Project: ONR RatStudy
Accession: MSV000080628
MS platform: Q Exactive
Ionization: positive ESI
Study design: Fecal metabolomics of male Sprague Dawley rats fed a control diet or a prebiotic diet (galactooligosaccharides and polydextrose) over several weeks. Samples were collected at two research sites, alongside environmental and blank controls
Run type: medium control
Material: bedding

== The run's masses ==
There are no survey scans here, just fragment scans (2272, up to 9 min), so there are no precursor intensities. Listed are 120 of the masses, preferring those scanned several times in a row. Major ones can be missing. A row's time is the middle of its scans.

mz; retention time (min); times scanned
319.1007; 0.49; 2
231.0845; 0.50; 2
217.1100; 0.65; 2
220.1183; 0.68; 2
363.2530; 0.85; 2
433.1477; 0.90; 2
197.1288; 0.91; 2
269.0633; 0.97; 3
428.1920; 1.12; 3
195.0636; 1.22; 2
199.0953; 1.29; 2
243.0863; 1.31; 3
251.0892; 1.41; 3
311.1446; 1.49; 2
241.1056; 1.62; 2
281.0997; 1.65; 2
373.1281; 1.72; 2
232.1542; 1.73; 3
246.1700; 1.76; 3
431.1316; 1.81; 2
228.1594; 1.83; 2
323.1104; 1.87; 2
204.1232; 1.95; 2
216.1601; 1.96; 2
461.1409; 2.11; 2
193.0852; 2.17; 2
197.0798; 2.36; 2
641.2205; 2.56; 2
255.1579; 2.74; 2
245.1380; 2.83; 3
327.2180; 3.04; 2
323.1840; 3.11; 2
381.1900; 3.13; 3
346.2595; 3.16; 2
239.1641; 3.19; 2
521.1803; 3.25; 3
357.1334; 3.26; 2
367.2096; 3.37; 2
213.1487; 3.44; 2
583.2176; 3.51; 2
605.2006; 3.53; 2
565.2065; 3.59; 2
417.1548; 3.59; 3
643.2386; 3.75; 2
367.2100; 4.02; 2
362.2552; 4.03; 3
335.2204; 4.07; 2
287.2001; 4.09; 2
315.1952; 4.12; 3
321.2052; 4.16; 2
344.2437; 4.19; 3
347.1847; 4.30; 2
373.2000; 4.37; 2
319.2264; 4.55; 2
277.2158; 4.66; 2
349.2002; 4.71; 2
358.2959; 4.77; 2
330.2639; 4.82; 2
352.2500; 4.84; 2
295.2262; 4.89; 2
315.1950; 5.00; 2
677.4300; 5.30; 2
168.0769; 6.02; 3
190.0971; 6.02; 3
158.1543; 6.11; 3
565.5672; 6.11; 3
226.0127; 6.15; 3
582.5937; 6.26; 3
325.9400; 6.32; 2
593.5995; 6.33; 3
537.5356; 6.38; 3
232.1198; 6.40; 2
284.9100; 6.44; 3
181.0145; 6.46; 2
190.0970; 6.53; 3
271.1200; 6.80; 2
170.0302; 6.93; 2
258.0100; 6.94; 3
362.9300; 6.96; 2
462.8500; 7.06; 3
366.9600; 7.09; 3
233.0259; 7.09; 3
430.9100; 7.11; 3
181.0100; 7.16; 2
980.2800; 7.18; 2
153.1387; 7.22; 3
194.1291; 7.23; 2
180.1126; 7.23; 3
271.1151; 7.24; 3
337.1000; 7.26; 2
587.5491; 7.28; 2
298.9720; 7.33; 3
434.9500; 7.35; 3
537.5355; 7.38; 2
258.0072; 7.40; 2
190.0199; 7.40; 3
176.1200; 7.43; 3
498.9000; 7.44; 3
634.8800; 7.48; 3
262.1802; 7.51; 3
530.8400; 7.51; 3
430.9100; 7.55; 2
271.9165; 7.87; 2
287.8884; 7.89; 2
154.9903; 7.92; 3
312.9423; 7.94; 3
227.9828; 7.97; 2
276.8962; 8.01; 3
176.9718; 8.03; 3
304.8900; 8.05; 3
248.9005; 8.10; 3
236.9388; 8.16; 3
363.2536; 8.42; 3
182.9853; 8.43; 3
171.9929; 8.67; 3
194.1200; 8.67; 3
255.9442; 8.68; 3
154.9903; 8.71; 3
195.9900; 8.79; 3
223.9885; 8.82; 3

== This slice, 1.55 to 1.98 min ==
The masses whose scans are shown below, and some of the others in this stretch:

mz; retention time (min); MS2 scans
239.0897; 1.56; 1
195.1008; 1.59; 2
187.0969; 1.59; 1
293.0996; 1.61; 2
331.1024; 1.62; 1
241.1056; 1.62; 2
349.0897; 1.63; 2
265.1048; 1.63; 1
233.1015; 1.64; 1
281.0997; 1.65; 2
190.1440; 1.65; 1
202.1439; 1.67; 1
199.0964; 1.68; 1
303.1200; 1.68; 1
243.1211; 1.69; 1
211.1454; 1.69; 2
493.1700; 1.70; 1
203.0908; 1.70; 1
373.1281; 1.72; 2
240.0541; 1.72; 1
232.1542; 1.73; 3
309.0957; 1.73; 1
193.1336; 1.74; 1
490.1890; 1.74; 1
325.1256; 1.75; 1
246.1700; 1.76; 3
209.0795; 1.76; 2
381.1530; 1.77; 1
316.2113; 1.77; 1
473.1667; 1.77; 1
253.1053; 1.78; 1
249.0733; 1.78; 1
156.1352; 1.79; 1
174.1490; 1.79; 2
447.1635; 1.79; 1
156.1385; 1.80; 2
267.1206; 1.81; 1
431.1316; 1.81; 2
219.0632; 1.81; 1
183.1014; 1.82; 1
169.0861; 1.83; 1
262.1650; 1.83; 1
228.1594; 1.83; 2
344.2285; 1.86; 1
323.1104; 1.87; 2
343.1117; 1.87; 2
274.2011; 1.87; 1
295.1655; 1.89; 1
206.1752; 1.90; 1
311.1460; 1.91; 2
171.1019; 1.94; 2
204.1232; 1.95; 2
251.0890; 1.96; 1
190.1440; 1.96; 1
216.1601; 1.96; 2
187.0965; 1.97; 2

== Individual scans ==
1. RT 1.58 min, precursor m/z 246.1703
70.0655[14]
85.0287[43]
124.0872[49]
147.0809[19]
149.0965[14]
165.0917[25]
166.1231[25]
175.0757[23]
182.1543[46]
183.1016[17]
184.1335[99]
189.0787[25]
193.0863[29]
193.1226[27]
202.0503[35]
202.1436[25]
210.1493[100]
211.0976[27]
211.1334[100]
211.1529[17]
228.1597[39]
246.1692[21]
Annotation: The ion is C12H24NO4+. (p = 0.99).
Annotated peaks:
  246.1692: C12H24NO4+ (precursor)
  228.1597: C12H22NO3+ loss of H2O
  211.1334: C12H19O3+ loss of H2O + NH3
  210.1493: C12H20NO2+ loss of 2 H2O
  202.1436: C10H20NO3+ loss of C2H4O
  193.1226: C12H17O2+ loss of 2 H2O + NH3
  184.1335: C10H18NO2+ loss of C2H6O2
  183.1016: C10H15O3+
  182.1543: C11H20NO+ loss of CH2O2 + H2O
  166.1231: C10H16NO+
  165.0917: C10H13O2+
  149.0965: C10H13O+
  147.0809: C10H11O+
  85.0287: C4H5O2+
  70.0655: C4H8N+

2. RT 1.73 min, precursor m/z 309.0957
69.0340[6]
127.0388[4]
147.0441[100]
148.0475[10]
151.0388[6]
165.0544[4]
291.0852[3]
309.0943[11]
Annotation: The ion is C15H17O7+. (p = 1.00). Class: Cinnamic acids and derivatives.
Annotated peaks:
  309.0943: C15H17O7+ (precursor)
  151.0388: C8H7O3+
  147.0441: C9H7O2+
  127.0388: C6H7O3+
  69.0340: C4H5O+

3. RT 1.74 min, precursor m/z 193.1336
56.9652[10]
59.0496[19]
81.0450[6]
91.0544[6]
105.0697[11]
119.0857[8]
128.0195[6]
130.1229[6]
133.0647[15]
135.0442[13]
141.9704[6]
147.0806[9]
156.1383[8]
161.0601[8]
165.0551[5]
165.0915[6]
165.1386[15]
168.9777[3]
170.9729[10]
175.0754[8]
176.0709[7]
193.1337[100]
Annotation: Ion C11H17N2O+, likely [M+H]+ of C11H16N2O; structure open.

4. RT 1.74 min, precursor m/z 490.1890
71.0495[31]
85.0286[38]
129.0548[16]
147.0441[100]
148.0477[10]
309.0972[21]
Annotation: Ion C21H32NO12+, likely [M+NH4]+ of C21H28O12; structure open. (p = 0.95).
Annotated peaks:
  309.0972: C15H17O7+
  147.0441: C9H7O2+
  129.0548: C6H9O3+
  85.0286: C4H5O2+
  71.0495: C4H7O+

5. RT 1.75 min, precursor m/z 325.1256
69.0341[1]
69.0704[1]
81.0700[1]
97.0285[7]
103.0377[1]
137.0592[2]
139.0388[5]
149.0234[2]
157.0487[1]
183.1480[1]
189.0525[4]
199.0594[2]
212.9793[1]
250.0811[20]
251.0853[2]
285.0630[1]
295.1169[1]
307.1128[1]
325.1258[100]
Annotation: Ion formula probably C14H22NaO7+. This ion alone may not settle the call. (p = 0.80).
Annotated peaks:
  325.1258: C14H22NaO7+ (precursor)
  295.1169: C13H20NaO6+ loss of CH2O
  250.0811: C11H15NaO5+•
  199.0594: C9H11O5+
  189.0525: C9H10NaO3+
  157.0487: C7H9O4+
  149.0234: C8H5O3+
  139.0388: C7H7O3+
  137.0592: C8H9O2+
  97.0285: C5H5O2+
  81.0700: C6H9+
  69.0704: C5H9+
  69.0341: C4H5O+

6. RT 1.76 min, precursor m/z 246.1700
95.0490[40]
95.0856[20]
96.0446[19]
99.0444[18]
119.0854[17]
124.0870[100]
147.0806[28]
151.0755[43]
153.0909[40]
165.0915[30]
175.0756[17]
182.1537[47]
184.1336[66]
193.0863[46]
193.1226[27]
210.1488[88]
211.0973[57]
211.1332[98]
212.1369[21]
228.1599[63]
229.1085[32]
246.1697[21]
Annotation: The ion is C12H24NO4+. (p = 0.99).
Annotated peaks:
  246.1697: C12H24NO4+ (precursor)
  228.1599: C12H22NO3+ loss of H2O
  211.1332: C12H19O3+ loss of H2O + NH3
  210.1488: C12H20NO2+ loss of 2 H2O
  193.1226: C12H17O2+ loss of 2 H2O + NH3
  184.1336: C10H18NO2+ loss of C2H6O2
  182.1537: C11H20NO+ loss of CH2O2 + H2O
  165.0915: C10H13O2+
  153.0909: C9H13O2+
  151.0755: C9H11O2+
  147.0806: C10H11O+
  119.0854: C9H11+
  99.0444: C5H7O2+
  96.0446: C5H6NO+
  95.0856: C7H11+
  95.0490: C6H7O+

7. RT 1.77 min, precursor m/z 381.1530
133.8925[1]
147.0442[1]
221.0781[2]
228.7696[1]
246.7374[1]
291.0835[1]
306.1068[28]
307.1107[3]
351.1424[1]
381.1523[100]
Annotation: Ion formula probably C19H25O8+. This ion alone may not settle the call.

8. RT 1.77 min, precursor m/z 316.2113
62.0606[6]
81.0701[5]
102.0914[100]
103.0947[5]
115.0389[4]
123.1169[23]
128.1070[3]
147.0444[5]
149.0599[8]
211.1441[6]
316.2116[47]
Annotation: Ion C16H30NO5+, likely [M+H]+ of C16H29NO5; structure open. (p = 0.90). Class: Fatty Acyls.
Annotated peaks:
  316.2116: C16H30NO5+ (precursor)
  149.0599: C9H9O2+
  147.0444: C9H7O2+
  123.1169: C9H15+
  102.0914: C5H12NO+
  81.0701: C6H9+
  62.0606: C2H8NO+
Candidates for C16H29NO5 [M+H]+, with the chance of each:
  COC(=O)CCC(=O)OCCN1C(C)(C)CC(O)CC1(C)C (0.11)
  CC1(C)CC(OC(=O)CCCC(=O)O)CC(C)(C)N1CCO (in silico) (0.03)
  COC(=O)CCC(=O)OC1CC(C)(C)N(CCO)C(C)(C)C1 (in silico) (0.03)
  not listed (0.83)

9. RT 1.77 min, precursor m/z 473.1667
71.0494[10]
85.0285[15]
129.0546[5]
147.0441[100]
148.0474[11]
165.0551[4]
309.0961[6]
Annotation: Ion C21H29O12+, likely [M+H]+ of C21H28O12; structure open. (p = 0.99).
Annotated peaks:
  309.0961: C15H17O7+
  165.0551: C9H9O3+
  147.0441: C9H7O2+
  129.0546: C6H9O3+
  85.0285: C4H5O2+
  71.0494: C4H7O+

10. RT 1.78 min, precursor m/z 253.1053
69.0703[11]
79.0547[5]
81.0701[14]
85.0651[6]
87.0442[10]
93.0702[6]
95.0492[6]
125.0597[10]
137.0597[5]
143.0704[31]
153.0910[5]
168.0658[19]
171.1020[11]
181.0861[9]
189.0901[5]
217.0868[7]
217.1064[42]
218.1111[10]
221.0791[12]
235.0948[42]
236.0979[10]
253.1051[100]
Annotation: Precursor loses H2O to 235.0948, CH4O to 221.0791, CH2O2 + H2O to 189.0901. Fragments with one fitting formula: 93.0702 C7H9+, 87.0442 C4H7O2+, 81.0701 C6H9+, 79.0547 C6H7+, 69.0703 C5H9+.

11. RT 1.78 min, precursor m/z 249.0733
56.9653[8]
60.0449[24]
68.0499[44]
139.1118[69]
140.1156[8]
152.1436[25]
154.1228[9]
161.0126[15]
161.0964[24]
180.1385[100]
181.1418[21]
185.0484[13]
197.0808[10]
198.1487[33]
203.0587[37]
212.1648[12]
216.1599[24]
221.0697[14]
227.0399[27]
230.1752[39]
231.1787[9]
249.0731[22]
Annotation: Fragments with one fitting formula: 68.0499 C4H6N+, 60.0449 C2H6NO+.

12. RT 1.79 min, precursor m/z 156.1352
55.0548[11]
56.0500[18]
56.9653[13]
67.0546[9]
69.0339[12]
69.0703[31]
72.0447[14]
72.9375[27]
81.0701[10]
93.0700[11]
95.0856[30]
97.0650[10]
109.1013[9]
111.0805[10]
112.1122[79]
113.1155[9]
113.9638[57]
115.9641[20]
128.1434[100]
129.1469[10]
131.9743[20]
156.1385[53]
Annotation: Fragments with one fitting formula: 112.1122 C7H14N+.

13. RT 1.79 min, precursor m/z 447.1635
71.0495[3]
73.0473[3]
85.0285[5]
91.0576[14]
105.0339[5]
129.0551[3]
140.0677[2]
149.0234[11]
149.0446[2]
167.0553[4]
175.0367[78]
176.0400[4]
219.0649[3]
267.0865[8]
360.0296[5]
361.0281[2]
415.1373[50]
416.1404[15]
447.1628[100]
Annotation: Ion C21H28NaO9+, likely [M+Na]+ of C21H28O9; structure open. (p = 0.95).
Annotated peaks:
  447.1628: C21H28NaO9+ (precursor)
  415.1373: C20H24NaO8+ loss of CH4O
  267.0865: C13H15O6+
  175.0367: C8H8NaO3+
  167.0553: C5H11O6+
  149.0234: C8H5O3+
  129.0551: C6H9O3+
  105.0339: C7H5O+
  85.0285: C4H5O2+
Candidates for C21H28O9 [M+Na]+, with the chance of each:
  COc1cc(C(OC)C(CO)Oc2ccc(C(O)C(O)CO)cc2OC)ccc1O (0.10)
  not listed (0.90)

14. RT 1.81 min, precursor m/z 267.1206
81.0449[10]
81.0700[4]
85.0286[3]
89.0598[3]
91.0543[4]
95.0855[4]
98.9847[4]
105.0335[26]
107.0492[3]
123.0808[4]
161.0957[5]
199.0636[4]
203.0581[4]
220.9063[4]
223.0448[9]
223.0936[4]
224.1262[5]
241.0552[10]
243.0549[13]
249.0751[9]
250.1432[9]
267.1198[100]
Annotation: Ion formula probably C12H20NaO5+. This ion alone may not settle the call. (p = 0.89).
Annotated peaks:
  267.1198: C12H20NaO5+ (precursor)
  223.0936: C10H16NaO4+ loss of C2H4O
  161.0957: C11H13O+
  123.0808: C8H11O+
  107.0492: C7H7O+
  105.0335: C7H5O+
  95.0855: C7H11+
  91.0543: C7H7+
  89.0598: C4H9O2+
  85.0286: C4H5O2+
  81.0700: C6H9+

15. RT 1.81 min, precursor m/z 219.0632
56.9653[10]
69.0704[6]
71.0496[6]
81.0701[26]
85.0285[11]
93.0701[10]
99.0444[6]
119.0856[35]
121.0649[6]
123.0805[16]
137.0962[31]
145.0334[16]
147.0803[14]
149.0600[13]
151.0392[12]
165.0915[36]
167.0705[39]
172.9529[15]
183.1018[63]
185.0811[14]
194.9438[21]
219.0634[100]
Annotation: Ion formula probably C10H12NaO4+. This ion alone may not settle the call.

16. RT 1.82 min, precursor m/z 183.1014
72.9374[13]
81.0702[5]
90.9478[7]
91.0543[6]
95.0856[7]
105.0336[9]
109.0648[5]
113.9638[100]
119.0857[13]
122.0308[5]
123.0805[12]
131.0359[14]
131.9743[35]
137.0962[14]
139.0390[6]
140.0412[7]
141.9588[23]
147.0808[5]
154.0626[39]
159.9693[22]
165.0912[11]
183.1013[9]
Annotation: Ion formula probably C10H15O3+. This ion alone may not settle the call. Some main peaks are unassigned, so the spectrum may be mixed.

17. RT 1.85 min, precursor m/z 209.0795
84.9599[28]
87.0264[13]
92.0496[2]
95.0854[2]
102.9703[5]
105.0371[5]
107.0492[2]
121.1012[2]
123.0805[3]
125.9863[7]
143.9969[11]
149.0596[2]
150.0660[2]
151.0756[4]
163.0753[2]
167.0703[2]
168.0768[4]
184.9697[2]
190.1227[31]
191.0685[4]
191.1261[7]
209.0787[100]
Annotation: Precursor loses H2O to 191.0685. Fragments with one fitting formula: 121.1012 C9H13+, 95.0854 C7H11+, 92.0496 C6H6N+.

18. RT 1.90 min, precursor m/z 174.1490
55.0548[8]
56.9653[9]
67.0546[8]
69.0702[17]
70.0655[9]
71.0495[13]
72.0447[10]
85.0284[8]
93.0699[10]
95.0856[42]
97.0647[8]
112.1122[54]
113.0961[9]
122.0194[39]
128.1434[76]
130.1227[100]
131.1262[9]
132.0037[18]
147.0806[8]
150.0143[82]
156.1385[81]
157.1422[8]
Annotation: Ion C9H20NO2+, likely [M+H]+ of C9H19NO2; structure open. (p = 0.90).
Annotated peaks:
  156.1385: C9H18NO+ loss of H2O
  130.1227: C7H16NO+ loss of C2H4O
  128.1434: C8H18N+ loss of CH2O2
  113.0961: C7H13O+ loss of C2H7NO
  112.1122: C7H14N+ loss of C2H6O2
  97.0647: C6H9O+
  95.0856: C7H11+
  93.0699: C7H9+
  85.0284: C4H5O2+
  72.0447: C3H6NO+
  71.0495: C4H7O+
  70.0655: C4H8N+
  69.0702: C5H9+
  67.0546: C5H7+
  55.0548: C4H7+

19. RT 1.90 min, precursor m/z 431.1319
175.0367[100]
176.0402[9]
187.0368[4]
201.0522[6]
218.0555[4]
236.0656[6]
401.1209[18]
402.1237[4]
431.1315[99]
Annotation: Ion C20H24NaO9+, likely [M+Na]+ of C20H24O9; structure open. (p = 0.86).
Annotated peaks:
  431.1315: C20H24NaO9+ (precursor)
  401.1209: C19H22NaO8+ loss of CH2O
  201.0522: C10H10NaO3+
  175.0367: C8H8NaO3+
Candidates for C20H24O9 [M+Na]+, with the chance of each:
  COc1cc(C(=O)C(CO)Oc2ccc(C(O)C(O)CO)cc2OC)ccc1O (in silico) (0.15)
  not listed (0.85)

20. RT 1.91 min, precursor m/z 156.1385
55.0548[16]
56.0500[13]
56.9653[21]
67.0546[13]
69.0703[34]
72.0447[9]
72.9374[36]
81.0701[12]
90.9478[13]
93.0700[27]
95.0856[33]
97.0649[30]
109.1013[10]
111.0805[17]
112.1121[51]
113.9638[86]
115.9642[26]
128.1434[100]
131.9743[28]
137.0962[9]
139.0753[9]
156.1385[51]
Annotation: Elutes with scan 18, and together they fit one molecule, C9H19NO2, as [M+H]+ there and [M+H-H2O]+ here. So this ion is probably C9H18NO+.
Annotated peaks:
  156.1385: C9H18NO+ (precursor)
  128.1434: C8H18N+ loss of CO
  112.1121: C7H14N+ loss of C2H4O
  111.0805: C7H11O+ loss of C2H7N
  109.1013: C8H13+ loss of CH5NO
  97.0649: C6H9O+ loss of C3H9N
  95.0856: C7H11+ loss of C2H7NO
  93.0700: C7H9+
  81.0701: C6H9+ loss of C3H9NO
  72.0447: C3H6NO+ loss of C6H12
  69.0703: C5H9+ loss of C4H9NO
  67.0546: C5H7+ loss of C4H11NO
  56.0500: C3H6N+
  55.0548: C4H7+

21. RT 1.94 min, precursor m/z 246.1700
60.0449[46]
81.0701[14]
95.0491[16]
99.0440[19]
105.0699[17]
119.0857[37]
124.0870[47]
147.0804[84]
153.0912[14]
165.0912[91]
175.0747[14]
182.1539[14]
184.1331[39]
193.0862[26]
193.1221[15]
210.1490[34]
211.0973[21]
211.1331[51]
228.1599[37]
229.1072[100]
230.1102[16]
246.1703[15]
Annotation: Ion formula probably C12H24NO4+. (p = 0.76).
Annotated peaks:
  246.1703: C12H24NO4+ (precursor)
  228.1599: C12H22NO3+ loss of H2O
  211.1331: C12H19O3+ loss of H2O + NH3
  210.1490: C12H20NO2+ loss of 2 H2O
  193.1221: C12H17O2+ loss of 2 H2O + NH3
  184.1331: C10H18NO2+ loss of C2H6O2
  182.1539: C11H20NO+ loss of CH2O2 + H2O
  165.0912: C10H13O2+
  153.0912: C9H13O2+
  147.0804: C10H11O+
  119.0857: C9H11+
  105.0699: C8H9+
  99.0440: C5H7O2+
  95.0491: C6H7O+
  81.0701: C6H9+
  60.0449: C2H6NO+

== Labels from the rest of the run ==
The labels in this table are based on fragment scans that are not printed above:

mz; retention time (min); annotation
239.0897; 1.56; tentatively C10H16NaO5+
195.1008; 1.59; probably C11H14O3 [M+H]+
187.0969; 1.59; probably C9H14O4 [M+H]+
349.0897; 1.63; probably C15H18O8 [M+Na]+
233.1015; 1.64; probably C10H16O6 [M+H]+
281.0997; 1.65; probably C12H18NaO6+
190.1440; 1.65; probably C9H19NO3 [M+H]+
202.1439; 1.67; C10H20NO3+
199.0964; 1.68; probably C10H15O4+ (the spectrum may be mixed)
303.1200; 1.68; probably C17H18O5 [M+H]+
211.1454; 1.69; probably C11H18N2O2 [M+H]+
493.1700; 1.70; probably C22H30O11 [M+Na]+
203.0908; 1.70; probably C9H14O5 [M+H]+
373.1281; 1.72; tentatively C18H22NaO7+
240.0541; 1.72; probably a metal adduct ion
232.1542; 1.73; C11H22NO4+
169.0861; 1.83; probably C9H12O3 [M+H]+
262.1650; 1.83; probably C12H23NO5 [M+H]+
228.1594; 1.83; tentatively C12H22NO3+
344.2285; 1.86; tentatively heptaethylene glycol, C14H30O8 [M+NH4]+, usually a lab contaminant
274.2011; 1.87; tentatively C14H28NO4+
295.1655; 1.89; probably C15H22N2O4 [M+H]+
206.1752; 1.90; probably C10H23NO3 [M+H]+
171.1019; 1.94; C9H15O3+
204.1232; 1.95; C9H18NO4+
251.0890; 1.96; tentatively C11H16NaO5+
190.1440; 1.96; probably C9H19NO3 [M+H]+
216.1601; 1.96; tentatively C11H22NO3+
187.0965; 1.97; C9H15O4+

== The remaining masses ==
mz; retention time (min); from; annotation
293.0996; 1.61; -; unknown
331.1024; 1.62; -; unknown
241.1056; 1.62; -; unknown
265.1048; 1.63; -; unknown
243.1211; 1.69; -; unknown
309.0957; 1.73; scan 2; C15H17O7+
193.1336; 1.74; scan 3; probably C11H16N2O [M+H]+
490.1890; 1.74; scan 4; probably C21H28O12 [M+NH4]+
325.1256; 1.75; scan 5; tentatively C14H22NaO7+
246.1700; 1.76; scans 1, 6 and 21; C12H24NO4+
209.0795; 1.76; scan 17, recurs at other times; unknown (perhaps background, or a peak's tail)
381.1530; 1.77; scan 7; tentatively C19H25O8+
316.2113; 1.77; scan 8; probably C16H29NO5 [M+H]+
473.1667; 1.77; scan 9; probably C21H28O12 [M+H]+
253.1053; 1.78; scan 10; unknown
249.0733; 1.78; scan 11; unknown
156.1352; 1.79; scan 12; unknown
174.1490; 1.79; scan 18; probably C9H19NO2 [M+H]+
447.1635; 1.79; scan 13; probably C21H28O9 [M+Na]+
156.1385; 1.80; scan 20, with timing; probably [M+H-H2O]+ of the molecule that gives 174.1490 (C9H19NO2)
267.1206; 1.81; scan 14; tentatively C12H20NaO5+
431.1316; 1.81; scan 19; probably C20H24O9 [M+Na]+
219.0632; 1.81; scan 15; tentatively C10H12NaO4+
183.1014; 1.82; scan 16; tentatively C10H15O3+ (the spectrum may be mixed)
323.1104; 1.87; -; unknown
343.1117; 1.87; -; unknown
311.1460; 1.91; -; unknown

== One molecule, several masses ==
- At 1.79 min, 2 masses probably come from one molecule, C9H19NO2: 174.1490 [M+H]+ and 156.1385 [M+H-H2O]+.